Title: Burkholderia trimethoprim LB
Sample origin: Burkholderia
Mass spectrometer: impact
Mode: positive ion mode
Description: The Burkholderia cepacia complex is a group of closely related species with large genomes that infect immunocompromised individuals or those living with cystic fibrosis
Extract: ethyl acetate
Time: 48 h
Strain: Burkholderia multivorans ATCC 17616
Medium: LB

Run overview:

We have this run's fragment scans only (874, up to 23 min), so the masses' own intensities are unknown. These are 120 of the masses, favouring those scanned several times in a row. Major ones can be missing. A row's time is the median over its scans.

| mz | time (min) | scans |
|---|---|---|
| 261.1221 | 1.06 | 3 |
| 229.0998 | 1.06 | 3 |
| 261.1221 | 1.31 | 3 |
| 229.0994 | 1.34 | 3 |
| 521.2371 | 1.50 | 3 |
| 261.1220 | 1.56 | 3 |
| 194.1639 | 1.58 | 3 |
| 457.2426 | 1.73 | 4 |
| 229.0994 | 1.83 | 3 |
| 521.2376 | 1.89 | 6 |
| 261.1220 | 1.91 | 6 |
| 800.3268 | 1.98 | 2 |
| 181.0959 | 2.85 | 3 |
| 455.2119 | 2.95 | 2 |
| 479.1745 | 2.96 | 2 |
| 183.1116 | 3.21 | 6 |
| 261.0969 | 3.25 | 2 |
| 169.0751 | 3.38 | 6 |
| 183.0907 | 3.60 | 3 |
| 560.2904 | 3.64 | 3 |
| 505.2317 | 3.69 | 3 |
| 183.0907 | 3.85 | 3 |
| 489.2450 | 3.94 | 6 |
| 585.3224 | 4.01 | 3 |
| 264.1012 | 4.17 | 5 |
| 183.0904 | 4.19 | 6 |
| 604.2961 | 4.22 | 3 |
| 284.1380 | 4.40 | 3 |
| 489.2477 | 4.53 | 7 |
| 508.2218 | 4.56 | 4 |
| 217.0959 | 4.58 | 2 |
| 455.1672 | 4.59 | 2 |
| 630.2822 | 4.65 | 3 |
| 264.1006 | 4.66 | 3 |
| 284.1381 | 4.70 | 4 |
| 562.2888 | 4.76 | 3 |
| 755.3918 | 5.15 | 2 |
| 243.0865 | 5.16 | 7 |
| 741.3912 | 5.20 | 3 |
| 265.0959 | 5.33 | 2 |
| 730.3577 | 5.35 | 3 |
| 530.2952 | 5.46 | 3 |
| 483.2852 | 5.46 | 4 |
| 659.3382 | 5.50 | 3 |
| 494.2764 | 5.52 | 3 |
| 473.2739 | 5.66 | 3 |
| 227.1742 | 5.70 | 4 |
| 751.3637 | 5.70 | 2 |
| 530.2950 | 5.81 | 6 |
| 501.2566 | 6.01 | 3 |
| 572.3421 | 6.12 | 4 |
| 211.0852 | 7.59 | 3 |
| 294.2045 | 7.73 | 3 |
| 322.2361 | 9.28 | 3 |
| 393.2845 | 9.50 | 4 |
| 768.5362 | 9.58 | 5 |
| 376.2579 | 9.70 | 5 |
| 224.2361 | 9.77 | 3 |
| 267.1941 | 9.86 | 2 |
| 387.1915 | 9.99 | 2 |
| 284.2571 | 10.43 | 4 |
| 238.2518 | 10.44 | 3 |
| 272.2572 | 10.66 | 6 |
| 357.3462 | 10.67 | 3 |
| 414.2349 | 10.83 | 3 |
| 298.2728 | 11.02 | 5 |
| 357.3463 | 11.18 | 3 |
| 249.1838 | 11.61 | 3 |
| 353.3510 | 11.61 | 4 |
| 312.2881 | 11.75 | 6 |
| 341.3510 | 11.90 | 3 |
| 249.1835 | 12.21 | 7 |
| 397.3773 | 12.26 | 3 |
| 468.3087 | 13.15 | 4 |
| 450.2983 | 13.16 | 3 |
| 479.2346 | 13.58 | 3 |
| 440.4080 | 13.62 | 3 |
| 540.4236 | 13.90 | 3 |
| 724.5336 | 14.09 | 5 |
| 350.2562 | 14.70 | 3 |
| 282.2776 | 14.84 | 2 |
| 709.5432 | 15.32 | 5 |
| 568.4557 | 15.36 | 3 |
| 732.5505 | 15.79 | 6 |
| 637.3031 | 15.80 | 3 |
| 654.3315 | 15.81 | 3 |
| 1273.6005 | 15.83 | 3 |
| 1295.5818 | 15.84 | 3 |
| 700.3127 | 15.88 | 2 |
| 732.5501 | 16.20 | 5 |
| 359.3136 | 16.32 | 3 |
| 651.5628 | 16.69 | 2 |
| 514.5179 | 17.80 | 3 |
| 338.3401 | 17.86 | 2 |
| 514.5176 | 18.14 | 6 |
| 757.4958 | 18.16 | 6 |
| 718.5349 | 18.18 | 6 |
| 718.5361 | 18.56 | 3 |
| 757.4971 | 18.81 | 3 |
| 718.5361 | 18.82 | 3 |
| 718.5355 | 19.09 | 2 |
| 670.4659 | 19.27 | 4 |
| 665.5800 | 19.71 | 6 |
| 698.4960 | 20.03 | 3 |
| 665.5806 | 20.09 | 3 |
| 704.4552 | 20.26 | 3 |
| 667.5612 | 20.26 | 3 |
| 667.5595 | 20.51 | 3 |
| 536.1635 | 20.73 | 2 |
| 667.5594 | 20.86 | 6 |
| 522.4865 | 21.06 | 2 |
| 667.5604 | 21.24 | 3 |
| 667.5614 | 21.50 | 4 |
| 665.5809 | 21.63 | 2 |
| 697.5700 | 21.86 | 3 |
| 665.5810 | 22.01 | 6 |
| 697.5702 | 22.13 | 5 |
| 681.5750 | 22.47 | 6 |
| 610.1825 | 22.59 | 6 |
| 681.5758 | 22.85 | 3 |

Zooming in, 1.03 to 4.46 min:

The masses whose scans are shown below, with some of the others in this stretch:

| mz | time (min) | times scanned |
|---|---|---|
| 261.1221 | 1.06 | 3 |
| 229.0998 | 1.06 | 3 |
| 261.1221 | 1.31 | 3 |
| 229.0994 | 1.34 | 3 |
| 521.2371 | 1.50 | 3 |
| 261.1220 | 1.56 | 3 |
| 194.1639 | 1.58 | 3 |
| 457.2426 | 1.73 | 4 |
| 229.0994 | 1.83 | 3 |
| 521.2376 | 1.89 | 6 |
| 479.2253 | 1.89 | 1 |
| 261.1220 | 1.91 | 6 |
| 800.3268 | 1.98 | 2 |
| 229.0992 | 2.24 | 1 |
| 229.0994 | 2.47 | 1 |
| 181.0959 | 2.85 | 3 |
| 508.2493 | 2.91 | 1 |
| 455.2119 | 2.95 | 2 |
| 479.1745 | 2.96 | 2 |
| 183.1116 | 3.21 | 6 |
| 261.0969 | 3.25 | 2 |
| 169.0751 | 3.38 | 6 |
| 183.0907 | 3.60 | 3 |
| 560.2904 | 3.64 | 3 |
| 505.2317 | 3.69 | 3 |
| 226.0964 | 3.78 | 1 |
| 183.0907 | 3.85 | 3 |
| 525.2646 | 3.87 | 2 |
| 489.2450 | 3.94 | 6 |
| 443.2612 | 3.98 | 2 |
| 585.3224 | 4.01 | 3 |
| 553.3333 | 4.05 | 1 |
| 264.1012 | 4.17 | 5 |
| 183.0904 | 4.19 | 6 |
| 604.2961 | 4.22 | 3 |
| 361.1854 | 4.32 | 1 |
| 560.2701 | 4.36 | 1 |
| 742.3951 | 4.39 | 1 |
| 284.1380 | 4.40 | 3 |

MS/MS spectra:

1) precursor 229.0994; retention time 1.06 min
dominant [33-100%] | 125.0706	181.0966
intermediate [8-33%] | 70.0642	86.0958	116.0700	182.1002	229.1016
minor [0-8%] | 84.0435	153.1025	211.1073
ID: [M+H]+ of C10H16N2O2S; a weak lead is cyclo(methionylpropyl), CSCCC1NC(=O)C2CCCN2C1=O or something close to it.
Assigned peaks:
70.0642 C4H8N+
86.0958 C5H12N+
116.0700 C5H10NO2+
125.0706 C6H9N2O+
181.0966 C9H13N2O2+
229.1016 C10H17N2O2S+ (precursor)

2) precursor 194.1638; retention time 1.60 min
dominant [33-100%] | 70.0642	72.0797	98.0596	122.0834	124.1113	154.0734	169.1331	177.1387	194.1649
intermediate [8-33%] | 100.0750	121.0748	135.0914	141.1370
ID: Ion formula probably C11H20N3+.
Assigned peaks:
70.0642 C4H8N+
72.0797 C4H10N+
121.0748 C7H9N2+
122.0834 C7H10N2+•
124.1113 C8H14N+
135.0914 C8H11N2+
141.1370 C8H17N2+
194.1649 C11H20N3+ (precursor)

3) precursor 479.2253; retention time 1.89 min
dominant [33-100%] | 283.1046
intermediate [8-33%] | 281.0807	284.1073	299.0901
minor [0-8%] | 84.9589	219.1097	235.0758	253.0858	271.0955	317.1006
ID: C24H32N4NaO5+; most likely C24H32N4O5 as [M+Na]+. No structure assigned. This ion alone may not settle the call.
Assigned peaks:
281.0807 C17H13O4+
283.1046 C14H16N2NaO3+
299.0901 C17H15O5+

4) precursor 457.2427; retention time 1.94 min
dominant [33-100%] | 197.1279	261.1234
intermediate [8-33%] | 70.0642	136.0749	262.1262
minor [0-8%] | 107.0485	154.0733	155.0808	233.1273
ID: [M+H]+ of C24H32N4O5; a weak lead is Mabetailiamide, CC(C)C1NC(=O)C2CCCN2C(=O)C(Cc2ccc(O)cc2)NC(=O)C2CCCN2C1=O or something close to it. Likely class: Carboxylic acids and derivatives.
Assigned peaks:
70.0642 C4H8N+
107.0485 C7H7O+
136.0749 C8H10NO+
155.0808 C7H11N2O2+
197.1279 C10H17N2O2+
261.1234 C17H15N3+•

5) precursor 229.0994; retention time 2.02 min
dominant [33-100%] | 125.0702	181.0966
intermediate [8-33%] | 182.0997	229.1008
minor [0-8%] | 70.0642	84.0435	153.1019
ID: [M+H]+ of C10H16N2O2S; a weak lead is cyclo(methionylpropyl), CSCCC1NC(=O)C2CCCN2C1=O or something close to it.
Assigned peaks:
70.0642 C4H8N+
84.0435 C4H6NO+
125.0702 C6H9N2O+
181.0966 C9H13N2O2+
229.1008 C10H17N2O2S+ (precursor)

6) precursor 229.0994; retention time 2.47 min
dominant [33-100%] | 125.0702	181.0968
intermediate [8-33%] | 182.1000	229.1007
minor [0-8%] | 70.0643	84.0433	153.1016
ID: [M+H]+ of C10H16N2O2S; a weak lead is cyclo(methionylpropyl), CSCCC1NC(=O)C2CCCN2C1=O or something close to it.
Assigned peaks:
70.0643 C4H8N+
84.0433 C4H6NO+
125.0702 C6H9N2O+
153.1016 C8H13N2O+
181.0968 C9H13N2O2+
229.1007 C10H17N2O2S+ (precursor)

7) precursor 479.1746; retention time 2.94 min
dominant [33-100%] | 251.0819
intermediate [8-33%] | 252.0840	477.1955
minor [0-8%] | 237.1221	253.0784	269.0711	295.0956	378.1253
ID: Ion formula probably C20H32N4NaO4S2+.
Assigned peaks:
378.1253 C16H25N3NaO2S2+

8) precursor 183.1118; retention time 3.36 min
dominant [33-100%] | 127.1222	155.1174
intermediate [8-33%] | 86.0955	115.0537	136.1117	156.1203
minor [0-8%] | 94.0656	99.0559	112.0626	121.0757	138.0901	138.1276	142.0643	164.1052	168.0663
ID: C9H15N2O2+; most likely C9H14N2O2 as [M+H]+. No structure assigned.
Chance of each structure for C9H14N2O2 [M+H]+:
Cyclo(dehydroala-Leu), C=C1NC(=O)C(CC(C)C)NC1=O: 0.25
Brevibactin B, CC=C1NC(=O)C(C(C)C)NC1=O: 0.04
something else: 0.71
Assigned peaks:
86.0955 C5H12N+
121.0757 C7H9N2+
127.1222 C7H15N2+
138.0901 C8H12NO+
155.1174 C8H15N2O+

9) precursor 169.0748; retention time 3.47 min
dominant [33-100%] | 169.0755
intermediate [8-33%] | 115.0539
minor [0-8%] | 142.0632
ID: [M+H]+ of C11H8N2; best candidate, uncertain: Norharman, c1ccc2c(c1)[nH]c1cnccc12.
Chance of each structure for C11H8N2 [M+H]+:
Norharman, c1ccc2c(c1)[nH]c1cnccc12: 0.54
5-Carboline, c1ccc2c(c1)[nH]c1ccncc12: 0.04
something else: 0.42
Assigned peaks:
115.0539 C9H7+
169.0755 C11H9N2+ (precursor)

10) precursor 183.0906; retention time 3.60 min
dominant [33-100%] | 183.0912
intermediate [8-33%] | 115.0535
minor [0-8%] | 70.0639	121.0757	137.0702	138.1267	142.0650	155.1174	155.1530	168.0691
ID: Likely Harman, Cc1nccc2c1[nH]c1ccccc12 (C12H10N2, [M+H]+).

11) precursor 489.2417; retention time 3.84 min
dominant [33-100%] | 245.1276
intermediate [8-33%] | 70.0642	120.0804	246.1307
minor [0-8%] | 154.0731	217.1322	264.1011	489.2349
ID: Fragments with one fitting formula: 120.0804 C8H10N+, 70.0642 C4H8N+. No formula scored well. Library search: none.

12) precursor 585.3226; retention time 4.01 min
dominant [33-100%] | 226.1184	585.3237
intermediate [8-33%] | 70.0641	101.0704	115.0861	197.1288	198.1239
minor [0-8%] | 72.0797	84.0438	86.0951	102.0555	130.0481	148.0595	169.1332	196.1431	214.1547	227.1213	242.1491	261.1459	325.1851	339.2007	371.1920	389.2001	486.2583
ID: [M+H]+ of C26H44N6O9; a weak lead is CC(C)CC(NC(=O)C(CCC(N)=O)NC(=O)C1CCCN1C(=O)C(N)C(C)C)C(=O)NC(CCC(=O)O)C(=O)O or something close to it. Likely class: Polypeptides.
Chance of each structure for C26H44N6O9 [M+H]+:
CC(C)CC(NC(=O)C(CCC(N)=O)NC(=O)C1CCCN1C(=O)C(N)C(C)C)C(=O)NC(CCC(=O)O)C(=O)O: 0.13
something else: 0.87
Assigned peaks:
70.0641 C4H8N+
72.0797 C4H10N+
84.0438 C4H6NO+
86.0951 C5H12N+
101.0704 C4H9N2O+
115.0861 C5H11N2O+
148.0595 C5H10NO4+
169.1332 C9H17N2O+
196.1431 C10H18N3O+
214.1547 C10H20N3O2+
242.1491 C11H20N3O3+
389.2001 C16H29N4O7+
585.3237 C26H45N6O9+ (precursor)

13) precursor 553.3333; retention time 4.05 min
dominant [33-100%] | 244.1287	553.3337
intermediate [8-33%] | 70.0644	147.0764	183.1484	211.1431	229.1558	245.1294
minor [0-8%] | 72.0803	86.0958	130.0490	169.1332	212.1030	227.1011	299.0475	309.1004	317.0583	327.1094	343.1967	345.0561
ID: [M+H]+ of C26H44N6O7; a weak lead is CC(C)CC(N)C(=O)N1CCCC1C(=O)NC(C(=O)N1CCCC1C(=O)NC(CCC(N)=O)C(=O)O)C(C)C or something close to it.
Assigned peaks:
70.0644 C4H8N+
72.0803 C4H10N+
86.0958 C5H12N+
130.0490 C5H8NO3+
147.0764 C5H11N2O3+
169.1332 C9H17N2O+
183.1484 C10H19N2O+
211.1431 C11H19N2O2+
227.1011 C10H15N2O4+
229.1558 C14H19N3+•
244.1287 C10H18N3O4+
343.1967 C15H27N4O5+
553.3337 C26H45N6O7+ (precursor)

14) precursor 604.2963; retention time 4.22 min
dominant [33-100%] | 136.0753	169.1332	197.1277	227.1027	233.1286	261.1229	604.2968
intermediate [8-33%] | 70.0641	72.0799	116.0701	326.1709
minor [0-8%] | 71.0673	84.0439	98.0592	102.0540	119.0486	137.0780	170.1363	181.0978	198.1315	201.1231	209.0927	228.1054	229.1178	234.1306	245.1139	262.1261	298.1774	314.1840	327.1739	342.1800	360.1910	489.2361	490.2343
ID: [M+H]+ of C29H41N5O9; probably beta-casochemotide-1, CC(C)C(NC(=O)C1CCCN1C(=O)C(N)Cc1ccc(O)cc1)C(=O)NC(CCC(=O)O)C(=O)N1CCCC1C(=O)O or a near isomer.
Assigned peaks:
70.0641 C4H8N+
72.0799 C4H10N+
102.0540 C4H8NO2+
116.0701 C5H10NO2+
136.0753 C8H10NO+
169.1332 C9H17N2O+
197.1277 C10H17N2O2+
201.1231 C9H17N2O3+
229.1178 C10H17N2O4+
261.1229 C14H17N2O3+
298.1774 C19H24NO2+
342.1800 C19H24N3O3+
489.2361 C27H31N5O4+•
604.2968 C29H42N5O9+ (precursor)

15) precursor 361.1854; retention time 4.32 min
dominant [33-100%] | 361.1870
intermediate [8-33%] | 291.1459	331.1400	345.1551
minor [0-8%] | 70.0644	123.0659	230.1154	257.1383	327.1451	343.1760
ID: Mass differences fit H2O to 343.1760. Fragments with one fitting formula: 70.0644 C4H8N+. No formula scored well. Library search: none.

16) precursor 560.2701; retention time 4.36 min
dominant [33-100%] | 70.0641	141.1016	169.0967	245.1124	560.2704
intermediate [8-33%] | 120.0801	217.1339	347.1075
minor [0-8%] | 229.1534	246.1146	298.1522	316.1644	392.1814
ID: [M+H]+ of C27H37N5O8; probably CC(N)C(=O)N1CCCC1C(=O)NC(Cc1ccccc1)C(=O)N1CCCC1C(=O)NC(CCC(=O)O)C(=O)O or a near isomer. Likely class: Polypeptides.
Assigned peaks:
70.0641 C4H8N+
120.0801 C8H10N+
141.1016 C7H13N2O+
169.0967 C8H13N2O2+
229.1534 C11H21N2O3+
245.1124 C10H17N2O5+
298.1522 C17H20N3O2+
316.1644 C17H22N3O3+
560.2704 C27H38N5O8+ (precursor)

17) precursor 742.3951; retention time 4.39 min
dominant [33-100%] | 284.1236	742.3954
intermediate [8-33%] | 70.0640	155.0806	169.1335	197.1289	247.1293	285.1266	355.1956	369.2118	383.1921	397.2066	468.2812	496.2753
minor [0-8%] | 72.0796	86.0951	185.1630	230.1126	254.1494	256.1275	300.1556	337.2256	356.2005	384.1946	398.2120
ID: [M+H]+ of C33H55N7O12; a weak lead is CCC(C)C(NC(=O)C(CCC(=O)O)NC(=O)CNC(=O)C1CCCN1C(=O)C(N)C(C)C)C(=O)NC(C(=O)NC(CCC(=O)O)C(=O)O)C(C)C or something close to it.
Chance of each structure for C33H55N7O12 [M+H]+:
CCC(C)C(NC(=O)C(CCC(=O)O)NC(=O)CNC(=O)C1CCCN1C(=O)C(N)C(C)C)C(=O)NC(C(=O)NC(CCC(=O)O)C(=O)O)C(C)C: 0.18
something else: 0.82
Assigned peaks:
70.0640 C4H8N+
72.0796 C4H10N+
86.0951 C5H12N+
155.0806 C7H11N2O2+
169.1335 C9H17N2O+
185.1630 C10H21N2O+
247.1293 C11H15N6O+
254.1494 C12H20N3O3+
256.1275 C11H18N3O4+
300.1556 C14H18N7O+
337.2256 C22H29N2O+
742.3954 C33H56N7O12+ (precursor)

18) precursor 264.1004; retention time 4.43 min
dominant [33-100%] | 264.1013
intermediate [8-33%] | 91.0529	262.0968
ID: Ion formula probably C17H14NO2+. This scan alone may not settle the call.

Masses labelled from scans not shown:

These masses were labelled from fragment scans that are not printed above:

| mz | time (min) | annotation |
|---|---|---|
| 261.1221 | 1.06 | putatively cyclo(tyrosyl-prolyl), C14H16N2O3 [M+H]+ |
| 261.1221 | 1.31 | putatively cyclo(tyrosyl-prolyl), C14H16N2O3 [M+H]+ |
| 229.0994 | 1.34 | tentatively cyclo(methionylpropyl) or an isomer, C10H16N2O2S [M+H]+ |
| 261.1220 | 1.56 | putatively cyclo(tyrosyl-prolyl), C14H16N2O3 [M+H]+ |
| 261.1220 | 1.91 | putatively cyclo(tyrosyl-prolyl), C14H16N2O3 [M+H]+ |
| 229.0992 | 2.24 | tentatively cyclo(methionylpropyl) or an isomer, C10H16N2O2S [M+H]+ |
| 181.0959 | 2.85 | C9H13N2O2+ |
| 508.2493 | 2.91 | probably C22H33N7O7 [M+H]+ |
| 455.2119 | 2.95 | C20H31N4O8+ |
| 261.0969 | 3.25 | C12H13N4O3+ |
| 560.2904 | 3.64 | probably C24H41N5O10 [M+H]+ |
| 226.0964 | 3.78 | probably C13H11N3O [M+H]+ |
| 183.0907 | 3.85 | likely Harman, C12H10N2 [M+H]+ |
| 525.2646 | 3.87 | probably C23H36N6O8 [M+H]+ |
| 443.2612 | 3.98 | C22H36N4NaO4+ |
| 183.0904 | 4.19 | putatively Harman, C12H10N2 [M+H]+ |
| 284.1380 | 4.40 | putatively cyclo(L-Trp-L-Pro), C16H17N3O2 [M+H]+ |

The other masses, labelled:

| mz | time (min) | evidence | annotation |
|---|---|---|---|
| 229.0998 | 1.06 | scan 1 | tentatively cyclo(methionylpropyl) or an isomer, C10H16N2O2S [M+H]+ |
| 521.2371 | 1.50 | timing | probably [2M+H]+ of the molecule that gives 261.1220 (putatively cyclo(tyrosyl-prolyl)) |
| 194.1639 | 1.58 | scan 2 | tentatively C11H20N3+ |
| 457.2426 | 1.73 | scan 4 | tentatively Mabetailiamide or an isomer, C24H32N4O5 [M+H]+ |
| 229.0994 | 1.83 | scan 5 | tentatively cyclo(methionylpropyl) or an isomer, C10H16N2O2S [M+H]+ |
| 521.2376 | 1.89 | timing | probably [2M+H]+ of the molecule that gives 261.1220 (putatively cyclo(tyrosyl-prolyl)) |
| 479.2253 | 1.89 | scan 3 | probably C24H32N4O5 [M+Na]+ |
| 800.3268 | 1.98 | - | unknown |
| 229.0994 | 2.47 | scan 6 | tentatively cyclo(methionylpropyl) or an isomer, C10H16N2O2S [M+H]+ |
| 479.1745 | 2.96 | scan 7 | tentatively C20H32N4NaO4S2+ |
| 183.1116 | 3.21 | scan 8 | probably C9H14N2O2 [M+H]+ |
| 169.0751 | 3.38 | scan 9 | tentatively Norharman, C11H8N2 [M+H]+ |
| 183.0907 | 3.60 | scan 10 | likely Harman, C12H10N2 [M+H]+ |
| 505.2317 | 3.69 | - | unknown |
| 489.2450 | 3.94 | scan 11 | unknown |
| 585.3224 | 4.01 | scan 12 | tentatively CC(C)CC(NC(=O)C(CCC(N)=O)NC(=O)C1CCCN1C(=O)C(N)C(C)C)C(=O)NC(CCC(=O)O)C(=O)O or an isomer, C26H44N6O9 [M+H]+ |
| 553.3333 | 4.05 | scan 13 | tentatively CC(C)CC(N)C(=O)N1CCCC1C(=O)NC(C(=O)N1CCCC1C(=O)NC(CCC(N)=O)C(=O)O)C(C)C or an isomer, C26H44N6O7 [M+H]+ |
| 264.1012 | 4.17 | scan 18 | tentatively C17H14NO2+ |
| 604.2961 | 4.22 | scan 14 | likely beta-casochemotide-1 or an isomer, C29H41N5O9 [M+H]+ |
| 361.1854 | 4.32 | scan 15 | unknown |
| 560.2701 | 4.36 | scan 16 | likely CC(N)C(=O)N1CCCC1C(=O)NC(Cc1ccccc1)C(=O)N1CCCC1C(=O)NC(CCC(=O)O)C(=O)O or an isomer, C27H37N5O8 [M+H]+ |
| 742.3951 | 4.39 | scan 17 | tentatively CCC(C)C(NC(=O)C(CCC(=O)O)NC(=O)CNC(=O)C1CCCN1C(=O)C(N)C(C)C)C(=O)NC(C(=O)NC(CCC(=O)O)C(=O)O)C(C)C or an isomer, C33H55N7O12 [M+H]+ |

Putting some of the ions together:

- At 1.56 min, 2 masses probably come from one molecule, putatively cyclo(tyrosyl-prolyl) (C14H16N2O3): 261.1220 [M+H]+ and 521.2371 [2M+H]+.
- At 1.91 min, 2 masses probably come from one molecule, putatively cyclo(tyrosyl-prolyl) (C14H16N2O3): 261.1220 [M+H]+ and 521.2376 [2M+H]+.